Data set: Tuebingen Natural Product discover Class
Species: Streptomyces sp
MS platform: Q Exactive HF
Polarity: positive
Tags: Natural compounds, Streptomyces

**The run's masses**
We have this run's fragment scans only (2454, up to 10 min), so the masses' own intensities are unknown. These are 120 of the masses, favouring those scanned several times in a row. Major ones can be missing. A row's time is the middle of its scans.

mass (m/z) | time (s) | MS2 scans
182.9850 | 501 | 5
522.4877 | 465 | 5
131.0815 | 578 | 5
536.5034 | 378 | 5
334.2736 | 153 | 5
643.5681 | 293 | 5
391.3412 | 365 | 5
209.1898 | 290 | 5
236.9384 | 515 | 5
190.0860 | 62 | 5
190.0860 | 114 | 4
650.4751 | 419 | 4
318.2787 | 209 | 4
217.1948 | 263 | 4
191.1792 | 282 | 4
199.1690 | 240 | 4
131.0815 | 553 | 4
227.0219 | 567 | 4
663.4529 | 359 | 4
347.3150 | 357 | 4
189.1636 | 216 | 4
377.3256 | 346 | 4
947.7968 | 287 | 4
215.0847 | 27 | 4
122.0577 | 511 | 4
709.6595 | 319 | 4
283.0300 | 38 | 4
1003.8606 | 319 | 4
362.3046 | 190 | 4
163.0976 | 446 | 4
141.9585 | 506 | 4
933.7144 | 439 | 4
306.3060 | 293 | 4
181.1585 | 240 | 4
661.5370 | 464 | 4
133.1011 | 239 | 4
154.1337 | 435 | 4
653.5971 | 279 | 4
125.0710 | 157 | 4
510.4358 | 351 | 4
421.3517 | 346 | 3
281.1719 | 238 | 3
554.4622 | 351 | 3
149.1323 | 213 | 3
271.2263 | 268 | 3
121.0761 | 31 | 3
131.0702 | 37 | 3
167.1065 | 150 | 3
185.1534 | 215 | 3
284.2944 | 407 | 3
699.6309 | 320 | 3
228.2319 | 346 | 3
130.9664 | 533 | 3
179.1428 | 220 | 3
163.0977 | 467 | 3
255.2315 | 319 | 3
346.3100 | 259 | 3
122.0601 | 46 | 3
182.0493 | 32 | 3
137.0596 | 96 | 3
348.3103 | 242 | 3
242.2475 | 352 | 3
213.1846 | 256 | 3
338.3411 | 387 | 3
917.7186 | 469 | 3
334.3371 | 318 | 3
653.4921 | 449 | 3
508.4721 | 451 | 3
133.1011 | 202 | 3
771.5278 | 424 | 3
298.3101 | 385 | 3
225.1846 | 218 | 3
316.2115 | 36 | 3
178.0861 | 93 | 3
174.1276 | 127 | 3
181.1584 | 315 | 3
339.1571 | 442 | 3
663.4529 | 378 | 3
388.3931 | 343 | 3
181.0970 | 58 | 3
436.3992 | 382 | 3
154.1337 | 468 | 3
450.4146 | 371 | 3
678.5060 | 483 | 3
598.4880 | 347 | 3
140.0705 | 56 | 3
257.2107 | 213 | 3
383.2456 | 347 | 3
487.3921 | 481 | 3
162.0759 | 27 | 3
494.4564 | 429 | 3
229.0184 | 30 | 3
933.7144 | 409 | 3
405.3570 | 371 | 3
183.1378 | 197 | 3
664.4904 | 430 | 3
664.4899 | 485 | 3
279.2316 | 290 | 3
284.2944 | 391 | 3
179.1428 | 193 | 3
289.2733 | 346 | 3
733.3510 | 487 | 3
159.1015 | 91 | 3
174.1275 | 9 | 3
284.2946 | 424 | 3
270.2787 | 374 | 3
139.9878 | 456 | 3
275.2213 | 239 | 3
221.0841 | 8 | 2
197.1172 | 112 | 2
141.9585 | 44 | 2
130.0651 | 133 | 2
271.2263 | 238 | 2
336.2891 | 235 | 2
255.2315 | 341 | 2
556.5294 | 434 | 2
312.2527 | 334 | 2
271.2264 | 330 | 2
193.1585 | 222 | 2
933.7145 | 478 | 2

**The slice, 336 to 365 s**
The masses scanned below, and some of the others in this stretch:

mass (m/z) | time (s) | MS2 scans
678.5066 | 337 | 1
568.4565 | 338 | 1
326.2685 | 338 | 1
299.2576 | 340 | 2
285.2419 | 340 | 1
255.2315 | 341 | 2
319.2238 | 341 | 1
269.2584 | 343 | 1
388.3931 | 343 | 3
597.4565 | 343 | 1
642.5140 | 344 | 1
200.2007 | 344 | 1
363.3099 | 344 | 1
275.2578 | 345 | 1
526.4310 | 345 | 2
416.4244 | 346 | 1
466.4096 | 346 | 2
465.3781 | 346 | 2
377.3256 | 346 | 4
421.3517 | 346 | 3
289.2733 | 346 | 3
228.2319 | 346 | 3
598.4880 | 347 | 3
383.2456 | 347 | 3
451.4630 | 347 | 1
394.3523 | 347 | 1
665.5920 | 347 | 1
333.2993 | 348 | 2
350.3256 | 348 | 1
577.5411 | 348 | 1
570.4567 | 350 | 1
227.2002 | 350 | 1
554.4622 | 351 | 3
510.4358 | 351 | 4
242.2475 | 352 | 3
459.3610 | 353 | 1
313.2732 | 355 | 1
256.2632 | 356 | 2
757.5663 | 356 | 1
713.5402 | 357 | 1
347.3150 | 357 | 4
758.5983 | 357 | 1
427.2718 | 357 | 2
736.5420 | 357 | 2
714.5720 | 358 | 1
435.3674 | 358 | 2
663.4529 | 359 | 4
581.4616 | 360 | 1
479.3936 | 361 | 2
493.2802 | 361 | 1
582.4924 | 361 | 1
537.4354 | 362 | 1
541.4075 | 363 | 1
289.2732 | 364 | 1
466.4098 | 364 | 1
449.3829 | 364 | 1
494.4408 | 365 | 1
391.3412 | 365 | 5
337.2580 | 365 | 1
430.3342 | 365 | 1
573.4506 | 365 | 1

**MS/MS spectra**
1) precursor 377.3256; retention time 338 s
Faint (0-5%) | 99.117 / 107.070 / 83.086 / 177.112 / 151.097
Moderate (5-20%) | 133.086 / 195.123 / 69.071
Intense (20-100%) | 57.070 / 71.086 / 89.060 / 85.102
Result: [M+H]+ of C21H44O5; a weak lead is 2-[2-[2-(2-tridecoxyethoxy)ethoxy]ethoxy]ethanol, CCCCCCCCCCCCCOCCOCCOCCOCCO or something close to it. Class: Organooxygen compounds.
Fragment ions:
  57.070 C4H9+
  69.071 C5H9+
  71.086 C5H11+
  85.102 C6H13+
  99.117 C7H15+
  195.123 C8H19O5+

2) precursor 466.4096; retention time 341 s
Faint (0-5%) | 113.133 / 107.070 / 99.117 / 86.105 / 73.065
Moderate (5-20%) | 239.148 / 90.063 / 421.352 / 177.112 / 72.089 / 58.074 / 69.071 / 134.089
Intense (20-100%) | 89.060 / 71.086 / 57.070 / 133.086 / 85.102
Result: [M+NH4]+ of C25H52O6; a weak lead is CCCCCCCCCCCCCCCOCCOCCOCCOCCOCCO or something close to it. Class: Organooxygen compounds.
Fragment ions:
  57.070 C4H9+
  69.071 C5H9+
  71.086 C5H11+
  85.102 C6H13+
  113.133 C8H17+
  239.148 C10H23O6+
  421.352 C23H49O6+ loss of C2H7N

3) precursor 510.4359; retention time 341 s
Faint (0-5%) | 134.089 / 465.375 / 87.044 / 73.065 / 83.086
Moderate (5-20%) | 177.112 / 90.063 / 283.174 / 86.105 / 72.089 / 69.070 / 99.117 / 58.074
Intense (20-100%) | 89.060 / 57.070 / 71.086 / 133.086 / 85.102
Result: [M+NH4]+ of C27H56O7; a weak lead is CCCCCCCCCCCCCCCOCCOCCOCCOCCOCCOCCO or something close to it. Class: Organooxygen compounds.
Fragment ions:
  57.070 C4H9+
  69.070 C5H9+
  71.086 C5H11+
  85.102 C6H13+
  99.117 C7H15+

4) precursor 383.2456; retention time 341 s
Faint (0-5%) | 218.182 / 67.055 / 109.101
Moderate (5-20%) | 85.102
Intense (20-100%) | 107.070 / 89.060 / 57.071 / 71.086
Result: [M+H]+ of C18H38O6S; a weak lead is 2-(2-tetradecoxyethoxy)ethyl hydrogen sulfate, CCCCCCCCCCCCCCOCCOCCOS(=O)(=O)O or something close to it. Class: Organic sulfuric acids and derivatives.
Fragment ions:
  57.071 C4H9+
  67.055 C5H7+
  71.086 C5H11+
  85.102 C6H13+
  89.060 C4H9O2+
  107.070 C4H11O3+

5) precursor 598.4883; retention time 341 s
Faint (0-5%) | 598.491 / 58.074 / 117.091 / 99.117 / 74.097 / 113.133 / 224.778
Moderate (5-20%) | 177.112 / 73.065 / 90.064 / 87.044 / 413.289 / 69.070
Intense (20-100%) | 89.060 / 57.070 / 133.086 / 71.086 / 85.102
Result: [M+NH4]+ of C31H64O9; a weak lead is CCCCCCCCCCCCCCCOCCOCCOCCOCCOCCOCCOCCOCCO or something close to it. Class: Organooxygen compounds.
Fragment ions:
  57.070 C4H9+
  69.070 C5H9+
  71.086 C5H11+
  73.065 C4H9O+
  85.102 C6H13+
  87.044 C4H7O2+
  99.117 C7H15+
  117.091 C6H13O2+
  598.491 precursor

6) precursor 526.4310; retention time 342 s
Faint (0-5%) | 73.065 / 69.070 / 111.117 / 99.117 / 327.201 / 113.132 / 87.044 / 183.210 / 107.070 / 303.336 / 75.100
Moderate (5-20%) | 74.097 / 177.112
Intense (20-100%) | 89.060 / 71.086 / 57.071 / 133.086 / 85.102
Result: [M+NH4]+ of C27H56O8; a weak lead is CCCCCCCCCCCCCOCCOCCOCCOCCOCCOCCOCCO or something close to it. Class: Organooxygen compounds.
Fragment ions:
  57.071 C4H9+
  69.070 C5H9+
  71.086 C5H11+
  73.065 C4H9O+
  85.102 C6H13+

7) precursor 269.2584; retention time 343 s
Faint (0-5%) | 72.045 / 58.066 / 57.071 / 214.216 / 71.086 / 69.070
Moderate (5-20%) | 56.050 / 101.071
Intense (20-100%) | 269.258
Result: Ion C16H33N2O+, likely [M+H]+ of C16H32N2O; structure open.
Fragment ions:
  56.050 C3H6N+
  57.071 C4H9+
  58.066 C3H8N+
  71.086 C5H11+
  72.045 C3H6NO+
  101.071 C4H9N2O+
  214.216 C13H28NO+ loss of C3H5N
  269.258 precursor

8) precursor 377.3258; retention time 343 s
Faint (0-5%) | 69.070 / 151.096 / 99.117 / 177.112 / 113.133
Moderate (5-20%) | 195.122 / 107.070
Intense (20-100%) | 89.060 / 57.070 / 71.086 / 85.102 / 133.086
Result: [M+H]+ of C21H44O5; a weak lead is 2-[2-[2-(2-tridecoxyethoxy)ethoxy]ethoxy]ethanol, CCCCCCCCCCCCCOCCOCCOCCOCCO or something close to it. Class: Organooxygen compounds.
Fragment ions:
  57.070 C4H9+
  69.070 C5H9+
  71.086 C5H11+
  85.102 C6H13+
  107.070 C4H11O3+
  151.096 C6H15O4+
  195.122 C8H19O5+

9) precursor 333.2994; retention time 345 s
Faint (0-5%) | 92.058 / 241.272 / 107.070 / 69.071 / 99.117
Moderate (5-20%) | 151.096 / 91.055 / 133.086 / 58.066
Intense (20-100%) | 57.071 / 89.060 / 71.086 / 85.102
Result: [M+H]+ of C19H40O4; a weak lead is 2-[2-(2-tridecoxyethoxy)ethoxy]ethanol, CCCCCCCCCCCCCOCCOCCOCCO or something close to it. Class: Organooxygen compounds.
Fragment ions:
  57.071 C4H9+
  71.086 C5H11+
  85.102 C6H13+
  91.055 C7H7+
  151.096 C6H15O4+

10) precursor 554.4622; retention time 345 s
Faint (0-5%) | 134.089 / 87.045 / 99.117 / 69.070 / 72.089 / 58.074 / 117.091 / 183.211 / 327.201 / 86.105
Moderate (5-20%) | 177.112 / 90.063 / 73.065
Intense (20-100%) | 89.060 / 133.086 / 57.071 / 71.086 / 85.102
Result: [M+NH4]+ of C29H60O8; a weak lead is CCCCCCCCCCCCCCCOCCOCCOCCOCCOCCOCCOCCO or something close to it. Class: Organooxygen compounds.
Fragment ions:
  57.071 C4H9+
  71.086 C5H11+
  73.065 C4H9O+
  85.102 C6H13+
  87.045 C4H7O2+

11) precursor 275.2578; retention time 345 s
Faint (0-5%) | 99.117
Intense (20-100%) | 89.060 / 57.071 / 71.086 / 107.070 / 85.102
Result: [M+H]+ of C16H34O3; probably 2-(2-dodecoxyethoxy)ethanol, CCCCCCCCCCCCOCCOCCO or a near isomer. Class: Organooxygen compounds.
Fragment ions:
  57.071 C4H9+
  71.086 C5H11+
  85.102 C6H13+
  107.070 C4H11O3+

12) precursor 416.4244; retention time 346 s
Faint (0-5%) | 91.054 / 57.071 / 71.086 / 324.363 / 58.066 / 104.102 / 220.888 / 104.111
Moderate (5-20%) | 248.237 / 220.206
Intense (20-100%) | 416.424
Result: Ion C29H54N+, likely [M]+ of C29H54N; structure open.
Fragment ions:
  57.071 C4H9+
  58.066 C3H8N+
  71.086 C5H11+
  91.054 C7H7+
  220.206 C15H26N+
  248.237 C17H30N+
  324.363 C22H46N+ loss of C7H8
  416.424 precursor
Possible structures for C29H54N [M]+ (probability):
  0.24 4-decyl-1-tetradecylpyridin-1-ium, CCCCCCCCCCCCCC[n+]1ccc(CCCCCCCCCC)cc1
  0.12 3-decyl-1-tetradecylpyridin-1-ium, CCCCCCCCCCCCCC[n+]1cccc(CCCCCCCCCC)c1
  0.04 1,4-didodecylpyridin-1-ium, CCCCCCCCCCCCc1cc[n+](CCCCCCCCCCCC)cc1
  0.03 CCCCCCCCCCCCCC[N+](C)(C)CCCCCCCc1ccccc1 (in silico)
  0.03 CCCCCCCCCCCC[N+](C)(C)CCCCCCCCCc1ccccc1 (in silico)
  0.54 other

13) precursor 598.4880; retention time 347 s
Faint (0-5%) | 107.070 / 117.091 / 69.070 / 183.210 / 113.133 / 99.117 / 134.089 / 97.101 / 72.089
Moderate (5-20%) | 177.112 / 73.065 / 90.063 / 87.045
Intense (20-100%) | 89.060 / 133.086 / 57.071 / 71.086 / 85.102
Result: [M+NH4]+ of C31H64O9; a weak lead is CCCCCCCCCCCCCCCOCCOCCOCCOCCOCCOCCOCCOCCO or something close to it. Class: Organooxygen compounds.
Fragment ions:
  57.071 C4H9+
  71.086 C5H11+
  73.065 C4H9O+
  85.102 C6H13+
  87.045 C4H7O2+
  107.070 C4H11O3+
  117.091 C6H13O2+

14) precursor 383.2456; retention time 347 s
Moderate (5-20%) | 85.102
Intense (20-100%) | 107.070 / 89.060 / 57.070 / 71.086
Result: [M+H]+ of C18H38O6S; a weak lead is 2-(2-tetradecoxyethoxy)ethyl hydrogen sulfate, CCCCCCCCCCCCCCOCCOCCOS(=O)(=O)O or something close to it. Class: Organic sulfuric acids and derivatives.
Fragment ions:
  57.070 C4H9+
  71.086 C5H11+
  85.102 C6H13+
  89.060 C4H9O2+
  107.070 C4H11O3+

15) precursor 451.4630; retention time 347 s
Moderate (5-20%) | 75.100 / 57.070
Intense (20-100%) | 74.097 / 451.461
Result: Low-mass fragments fit 74.097 C4H12N+. Tentative formulas, best first: C29H59N2O+, score 0.24.

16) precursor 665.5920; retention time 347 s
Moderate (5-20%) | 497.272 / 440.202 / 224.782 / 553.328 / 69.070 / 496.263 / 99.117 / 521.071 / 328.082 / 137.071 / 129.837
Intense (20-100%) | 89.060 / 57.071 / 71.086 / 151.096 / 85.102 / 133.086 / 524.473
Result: Comes out with scan 9, and the two masses fit one molecule, C19H40O4, as [M+H]+ there and [2M+H]+ here. [2M+H]+ of C19H40O4; a weak lead is 2-[2-(2-tridecoxyethoxy)ethoxy]ethanol, CCCCCCCCCCCCCOCCOCCOCCO or something close to it. Class: Organooxygen compounds. Another ion of the same compound would help confirm this.
Fragment ions:
  57.071 C4H9+
  69.070 C5H9+
  71.086 C5H11+
  85.102 C6H13+
  99.117 C7H15+
  151.096 C6H15O4+

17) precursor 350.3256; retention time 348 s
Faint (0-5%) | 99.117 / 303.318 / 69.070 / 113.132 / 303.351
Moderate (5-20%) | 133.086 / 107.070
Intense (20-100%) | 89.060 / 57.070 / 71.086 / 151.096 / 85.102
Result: Comes out with scan 9, and together they fit one molecule, C19H40O4, as [M+H]+ there and [M+NH4]+ here. [M+NH4]+ of C19H40O4; a weak lead is 2-[2-(2-tridecoxyethoxy)ethoxy]ethanol, CCCCCCCCCCCCCOCCOCCOCCO or something close to it. Class: Organooxygen compounds.
Fragment ions:
  57.070 C4H9+
  71.086 C5H11+
  85.102 C6H13+
  107.070 C4H11O3+
  151.096 C6H15O4+

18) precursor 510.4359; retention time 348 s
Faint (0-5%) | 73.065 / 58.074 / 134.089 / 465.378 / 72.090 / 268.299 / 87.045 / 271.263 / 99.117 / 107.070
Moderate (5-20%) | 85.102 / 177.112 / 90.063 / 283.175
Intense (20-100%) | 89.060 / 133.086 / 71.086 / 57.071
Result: [M+NH4]+ of C27H56O7; a weak lead is CCCCCCCCCCCCCCCOCCOCCOCCOCCOCCOCCO or something close to it.
Fragment ions:
  57.071 C4H9+
  71.086 C5H11+
  73.065 C4H9O+
  85.102 C6H13+
  283.175 C12H27O7+

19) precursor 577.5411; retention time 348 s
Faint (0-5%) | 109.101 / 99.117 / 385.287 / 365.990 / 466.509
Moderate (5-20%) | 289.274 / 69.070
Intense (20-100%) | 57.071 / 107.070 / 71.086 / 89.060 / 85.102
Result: Low-mass fragments fit 107.070 C4H11O3+, 89.060 C4H9O2+, 85.102 C6H13+, 71.086 C5H11+, 69.070 C5H9+.

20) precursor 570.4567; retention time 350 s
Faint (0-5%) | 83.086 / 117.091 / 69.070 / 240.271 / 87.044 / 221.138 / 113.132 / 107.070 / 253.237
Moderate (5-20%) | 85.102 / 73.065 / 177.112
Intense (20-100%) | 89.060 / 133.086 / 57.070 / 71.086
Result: [M+NH4]+ of C29H60O9; a weak lead is CCCCCCCCCCCCCOCCOCCOCCOCCOCCOCCOCCOCCO or something close to it. Class: Organooxygen compounds.
Fragment ions:
  57.070 C4H9+
  71.086 C5H11+
  73.065 C4H9O+
  85.102 C6H13+
  89.060 C4H9O2+
  133.086 C6H13O3+
  177.112 C8H17O4+
Possible structures for C29H60O9 [M+NH4]+ (probability):
  0.41 CCCCCCCCCCCCCOCCOCCOCCOCCOCCOCCOCCOCCO
  0.10 CC(C)CCCCCCCCCCOCCOCCOCCOCCOCCOCCOCCOCCO
  0.49 other

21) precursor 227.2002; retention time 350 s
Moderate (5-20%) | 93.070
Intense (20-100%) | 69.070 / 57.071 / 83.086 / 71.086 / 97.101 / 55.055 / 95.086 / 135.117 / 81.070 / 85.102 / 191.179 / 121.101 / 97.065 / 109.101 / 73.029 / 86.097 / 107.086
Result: Neutral losses: 2 H2O to 191.179. Low-mass fragments fit 109.101 C8H13+, 97.101 C7H13+, 97.065 C6H9O+, 95.086 C7H11+, 85.102 C6H13+, 83.086 C6H11+, 81.070 C6H9+, 73.029 C3H5O2+, 71.086 C5H11+, 69.070 C5H9+.

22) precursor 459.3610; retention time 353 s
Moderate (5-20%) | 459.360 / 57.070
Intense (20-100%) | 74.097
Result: Low-mass fragments fit 74.097 C4H12N+, 57.070 C4H9+. Tentative formulas, best first: C25H51N2O3S+, score 0.23.

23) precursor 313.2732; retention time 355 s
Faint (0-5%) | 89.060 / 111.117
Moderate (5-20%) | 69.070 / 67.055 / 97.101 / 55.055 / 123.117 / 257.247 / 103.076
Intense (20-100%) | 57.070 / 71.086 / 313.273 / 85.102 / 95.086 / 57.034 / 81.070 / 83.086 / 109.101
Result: Tentatively the lipid MG 16:0 (C19H38O4, [M+H-H2O]+).
Fragment ions:
  55.055 C4H7+
  57.034 C3H5O+
  57.070 C4H9+
  67.055 C5H7+
  69.070 C5H9+
  71.086 C5H11+
  81.070 C6H9+
  83.086 C6H11+
  85.102 C6H13+
  95.086 C7H11+
  97.101 C7H13+
  103.076 C5H11O2+
  109.101 C8H13+
  123.117 C9H15+
  257.247 C16H33O2+ loss of C3H4O
  313.273 precursor

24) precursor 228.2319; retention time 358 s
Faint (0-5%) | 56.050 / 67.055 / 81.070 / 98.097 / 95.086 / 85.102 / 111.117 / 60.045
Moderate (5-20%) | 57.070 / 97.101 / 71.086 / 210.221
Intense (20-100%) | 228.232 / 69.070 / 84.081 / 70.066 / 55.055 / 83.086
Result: Ion C14H30NO+, likely [M+H]+ of C14H29NO; structure open.
Fragment ions:
  55.055 C4H7+
  56.050 C3H6N+
  57.070 C4H9+
  60.045 C2H6NO+
  67.055 C5H7+
  69.070 C5H9+
  70.066 C4H8N+
  71.086 C5H11+
  81.070 C6H9+
  83.086 C6H11+
  84.081 C5H10N+
  85.102 C6H13+
  95.086 C7H11+
  97.101 C7H13+
  98.097 C6H12N+
  111.117 C8H15+
  210.221 C14H28N+ loss of H2O
  228.232 precursor

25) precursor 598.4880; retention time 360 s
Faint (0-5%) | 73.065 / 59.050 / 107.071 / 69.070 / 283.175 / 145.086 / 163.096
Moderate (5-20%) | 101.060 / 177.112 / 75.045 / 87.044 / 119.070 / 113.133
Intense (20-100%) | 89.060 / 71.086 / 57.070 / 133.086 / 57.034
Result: [M+NH4]+ of C31H64O9; a weak lead is CCCCCCCCCCCCCCCOCCOCCOCCOCCOCCOCCOCCOCCO or something close to it.
Fragment ions:
  57.034 C3H5O+
  57.070 C4H9+
  59.050 C3H7O+
  71.086 C5H11+
  73.065 C4H9O+
  75.045 C3H7O2+
  87.044 C4H7O2+
  101.060 C5H9O2+
  113.133 C8H17+
  119.070 C5H11O3+

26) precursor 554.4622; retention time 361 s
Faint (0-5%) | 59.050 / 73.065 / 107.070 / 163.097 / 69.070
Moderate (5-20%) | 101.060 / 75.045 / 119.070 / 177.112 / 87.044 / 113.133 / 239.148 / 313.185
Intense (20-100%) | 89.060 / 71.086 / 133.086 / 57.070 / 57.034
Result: [M+NH4]+ of C29H60O8; a weak lead is CCCCCCCCCCCCCCCOCCOCCOCCOCCOCCOCCOCCO or something close to it.
Fragment ions:
  57.034 C3H5O+
  57.070 C4H9+
  59.050 C3H7O+
  71.086 C5H11+
  75.045 C3H7O2+
  87.044 C4H7O2+
  101.060 C5H9O2+
  113.133 C8H17+
  119.070 C5H11O3+
  239.148 C10H23O6+

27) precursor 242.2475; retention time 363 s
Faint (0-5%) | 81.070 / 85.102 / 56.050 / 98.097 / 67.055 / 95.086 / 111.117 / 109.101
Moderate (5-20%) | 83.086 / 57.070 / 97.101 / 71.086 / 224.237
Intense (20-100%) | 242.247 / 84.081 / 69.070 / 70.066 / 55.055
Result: Ion C15H32NO+, likely [M+H]+ of C15H31NO; structure open.
Fragment ions:
  55.055 C4H7+
  56.050 C3H6N+
  57.070 C4H9+
  67.055 C5H7+
  69.070 C5H9+
  70.066 C4H8N+
  71.086 C5H11+
  81.070 C6H9+
  83.086 C6H11+
  84.081 C5H10N+
  85.102 C6H13+
  95.086 C7H11+
  97.101 C7H13+
  98.097 C6H12N+
  109.101 C8H13+
  111.117 C8H15+
  242.247 precursor

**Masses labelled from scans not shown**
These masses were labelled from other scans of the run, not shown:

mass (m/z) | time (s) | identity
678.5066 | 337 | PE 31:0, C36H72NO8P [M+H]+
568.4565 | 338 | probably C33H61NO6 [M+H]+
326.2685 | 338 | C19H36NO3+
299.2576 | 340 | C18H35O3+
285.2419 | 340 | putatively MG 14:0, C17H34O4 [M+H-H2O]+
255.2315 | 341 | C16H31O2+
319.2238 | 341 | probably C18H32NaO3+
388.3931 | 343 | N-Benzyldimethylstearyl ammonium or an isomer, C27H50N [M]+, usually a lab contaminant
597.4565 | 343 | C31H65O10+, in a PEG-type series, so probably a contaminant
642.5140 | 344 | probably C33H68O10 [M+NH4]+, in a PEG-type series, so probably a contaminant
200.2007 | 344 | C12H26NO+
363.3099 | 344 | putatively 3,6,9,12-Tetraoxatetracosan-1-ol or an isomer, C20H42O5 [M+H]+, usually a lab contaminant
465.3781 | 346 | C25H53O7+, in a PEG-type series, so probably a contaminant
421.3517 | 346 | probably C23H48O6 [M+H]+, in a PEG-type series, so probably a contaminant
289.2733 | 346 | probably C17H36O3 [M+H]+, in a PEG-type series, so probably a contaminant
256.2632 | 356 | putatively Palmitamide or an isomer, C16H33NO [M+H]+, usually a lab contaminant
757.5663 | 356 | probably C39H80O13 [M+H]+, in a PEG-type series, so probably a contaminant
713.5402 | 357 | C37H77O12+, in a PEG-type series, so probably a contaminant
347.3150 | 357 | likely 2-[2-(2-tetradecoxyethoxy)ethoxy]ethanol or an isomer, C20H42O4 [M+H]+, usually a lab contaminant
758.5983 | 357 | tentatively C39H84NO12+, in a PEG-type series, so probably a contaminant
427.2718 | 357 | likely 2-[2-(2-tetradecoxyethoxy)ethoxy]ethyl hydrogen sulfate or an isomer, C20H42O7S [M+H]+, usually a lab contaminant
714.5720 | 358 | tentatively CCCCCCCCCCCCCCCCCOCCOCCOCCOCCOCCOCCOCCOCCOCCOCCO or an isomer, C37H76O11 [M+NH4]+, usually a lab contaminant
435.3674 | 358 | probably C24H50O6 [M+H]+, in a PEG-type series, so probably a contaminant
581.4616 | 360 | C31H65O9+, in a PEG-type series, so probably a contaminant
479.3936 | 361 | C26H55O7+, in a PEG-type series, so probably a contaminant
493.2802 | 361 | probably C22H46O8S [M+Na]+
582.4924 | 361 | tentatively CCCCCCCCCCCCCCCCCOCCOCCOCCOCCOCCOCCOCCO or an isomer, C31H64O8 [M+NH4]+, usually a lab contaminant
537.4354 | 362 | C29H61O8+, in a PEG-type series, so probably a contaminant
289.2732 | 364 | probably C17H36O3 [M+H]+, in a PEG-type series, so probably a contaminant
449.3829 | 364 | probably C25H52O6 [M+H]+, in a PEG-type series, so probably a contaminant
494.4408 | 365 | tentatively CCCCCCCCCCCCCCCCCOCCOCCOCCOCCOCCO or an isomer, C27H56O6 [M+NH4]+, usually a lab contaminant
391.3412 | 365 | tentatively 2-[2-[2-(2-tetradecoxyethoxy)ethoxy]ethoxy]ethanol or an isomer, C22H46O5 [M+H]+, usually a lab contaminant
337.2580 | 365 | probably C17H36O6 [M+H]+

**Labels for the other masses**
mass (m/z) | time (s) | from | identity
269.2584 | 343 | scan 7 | probably C16H32N2O [M+H]+
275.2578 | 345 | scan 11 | likely 2-(2-dodecoxyethoxy)ethanol or an isomer, C16H34O3 [M+H]+, usually a lab contaminant
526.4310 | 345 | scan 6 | tentatively CCCCCCCCCCCCCOCCOCCOCCOCCOCCOCCOCCO or an isomer, C27H56O8 [M+NH4]+, usually a lab contaminant
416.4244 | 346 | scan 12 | probably C29H54N [M]+
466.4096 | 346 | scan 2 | tentatively CCCCCCCCCCCCCCCOCCOCCOCCOCCOCCO or an isomer, C25H52O6 [M+NH4]+, usually a lab contaminant
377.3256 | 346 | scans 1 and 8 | tentatively 2-[2-[2-(2-tridecoxyethoxy)ethoxy]ethoxy]ethanol or an isomer, C21H44O5 [M+H]+, usually a lab contaminant
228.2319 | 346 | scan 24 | probably C14H29NO [M+H]+
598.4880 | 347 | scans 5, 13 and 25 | tentatively CCCCCCCCCCCCCCCOCCOCCOCCOCCOCCOCCOCCOCCO or an isomer, C31H64O9 [M+NH4]+, usually a lab contaminant
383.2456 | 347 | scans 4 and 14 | tentatively 2-(2-tetradecoxyethoxy)ethyl hydrogen sulfate or an isomer, C18H38O6S [M+H]+, usually a lab contaminant
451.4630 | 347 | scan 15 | not assigned
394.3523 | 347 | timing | probably [M+NH4]+ of the molecule that gives 377.3256 (C21H44O5), usually a lab contaminant
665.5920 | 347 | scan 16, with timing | probably [2M+H]+ of the molecule that gives 333.2993 (tentatively 2-[2-(2-tridecoxyethoxy)ethoxy]ethanol or an isomer), usually a lab contaminant
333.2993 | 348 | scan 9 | tentatively 2-[2-(2-tridecoxyethoxy)ethoxy]ethanol or an isomer, C19H40O4 [M+H]+, usually a lab contaminant
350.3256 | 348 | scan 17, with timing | probably [M+NH4]+ of the molecule that gives 333.2993 (tentatively 2-[2-(2-tridecoxyethoxy)ethoxy]ethanol or an isomer), usually a lab contaminant
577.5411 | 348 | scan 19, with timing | probably [2M+H]+ of the molecule that gives 289.2733 (C17H36O3), in a PEG-type series, so probably a contaminant
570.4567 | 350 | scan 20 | tentatively CCCCCCCCCCCCCOCCOCCOCCOCCOCCOCCOCCOCCO or an isomer, C29H60O9 [M+NH4]+, usually a lab contaminant
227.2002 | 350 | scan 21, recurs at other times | not assigned (perhaps background, or a peak's tail)
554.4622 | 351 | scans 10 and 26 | tentatively CCCCCCCCCCCCCCCOCCOCCOCCOCCOCCOCCOCCO or an isomer, C29H60O8 [M+NH4]+, usually a lab contaminant
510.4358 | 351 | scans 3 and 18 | tentatively CCCCCCCCCCCCCCCOCCOCCOCCOCCOCCOCCO or an isomer, C27H56O7 [M+NH4]+, usually a lab contaminant
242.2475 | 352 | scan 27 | probably C15H31NO [M+H]+
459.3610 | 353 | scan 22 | not assigned
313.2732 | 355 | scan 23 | tentatively MG 16:0, C19H38O4 [M+H-H2O]+
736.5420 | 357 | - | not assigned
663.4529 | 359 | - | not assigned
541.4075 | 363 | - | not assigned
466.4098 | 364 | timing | probably [M+NH4]+ of the molecule that gives 449.3829 (C25H52O6), in a PEG-type series, so probably a contaminant
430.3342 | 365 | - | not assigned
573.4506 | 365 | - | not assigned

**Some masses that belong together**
- At 346 s, 2 masses probably come from one molecule, tentatively 2-[2-[2-(2-tridecoxyethoxy)ethoxy]ethoxy]ethanol or an isomer (C21H44O5), usually a lab contaminant: 377.3256 [M+H]+ and 394.3523 [M+NH4]+.
- At 346 s, 2 masses probably come from one molecule, C17H36O3, in a PEG-type series, so probably a contaminant: 289.2733 [M+H]+ and 577.5411 [2M+H]+.
- At 348 s, 3 masses probably come from one molecule, tentatively 2-[2-(2-tridecoxyethoxy)ethoxy]ethanol or an isomer (C19H40O4), usually a lab contaminant: 333.2993 [M+H]+, 350.3256 [M+NH4]+ and 665.5920 [2M+H]+.
- At 364 s, 2 masses probably come from one molecule, C25H52O6, in a PEG-type series, so probably a contaminant: 449.3829 [M+H]+ and 466.4098 [M+NH4]+.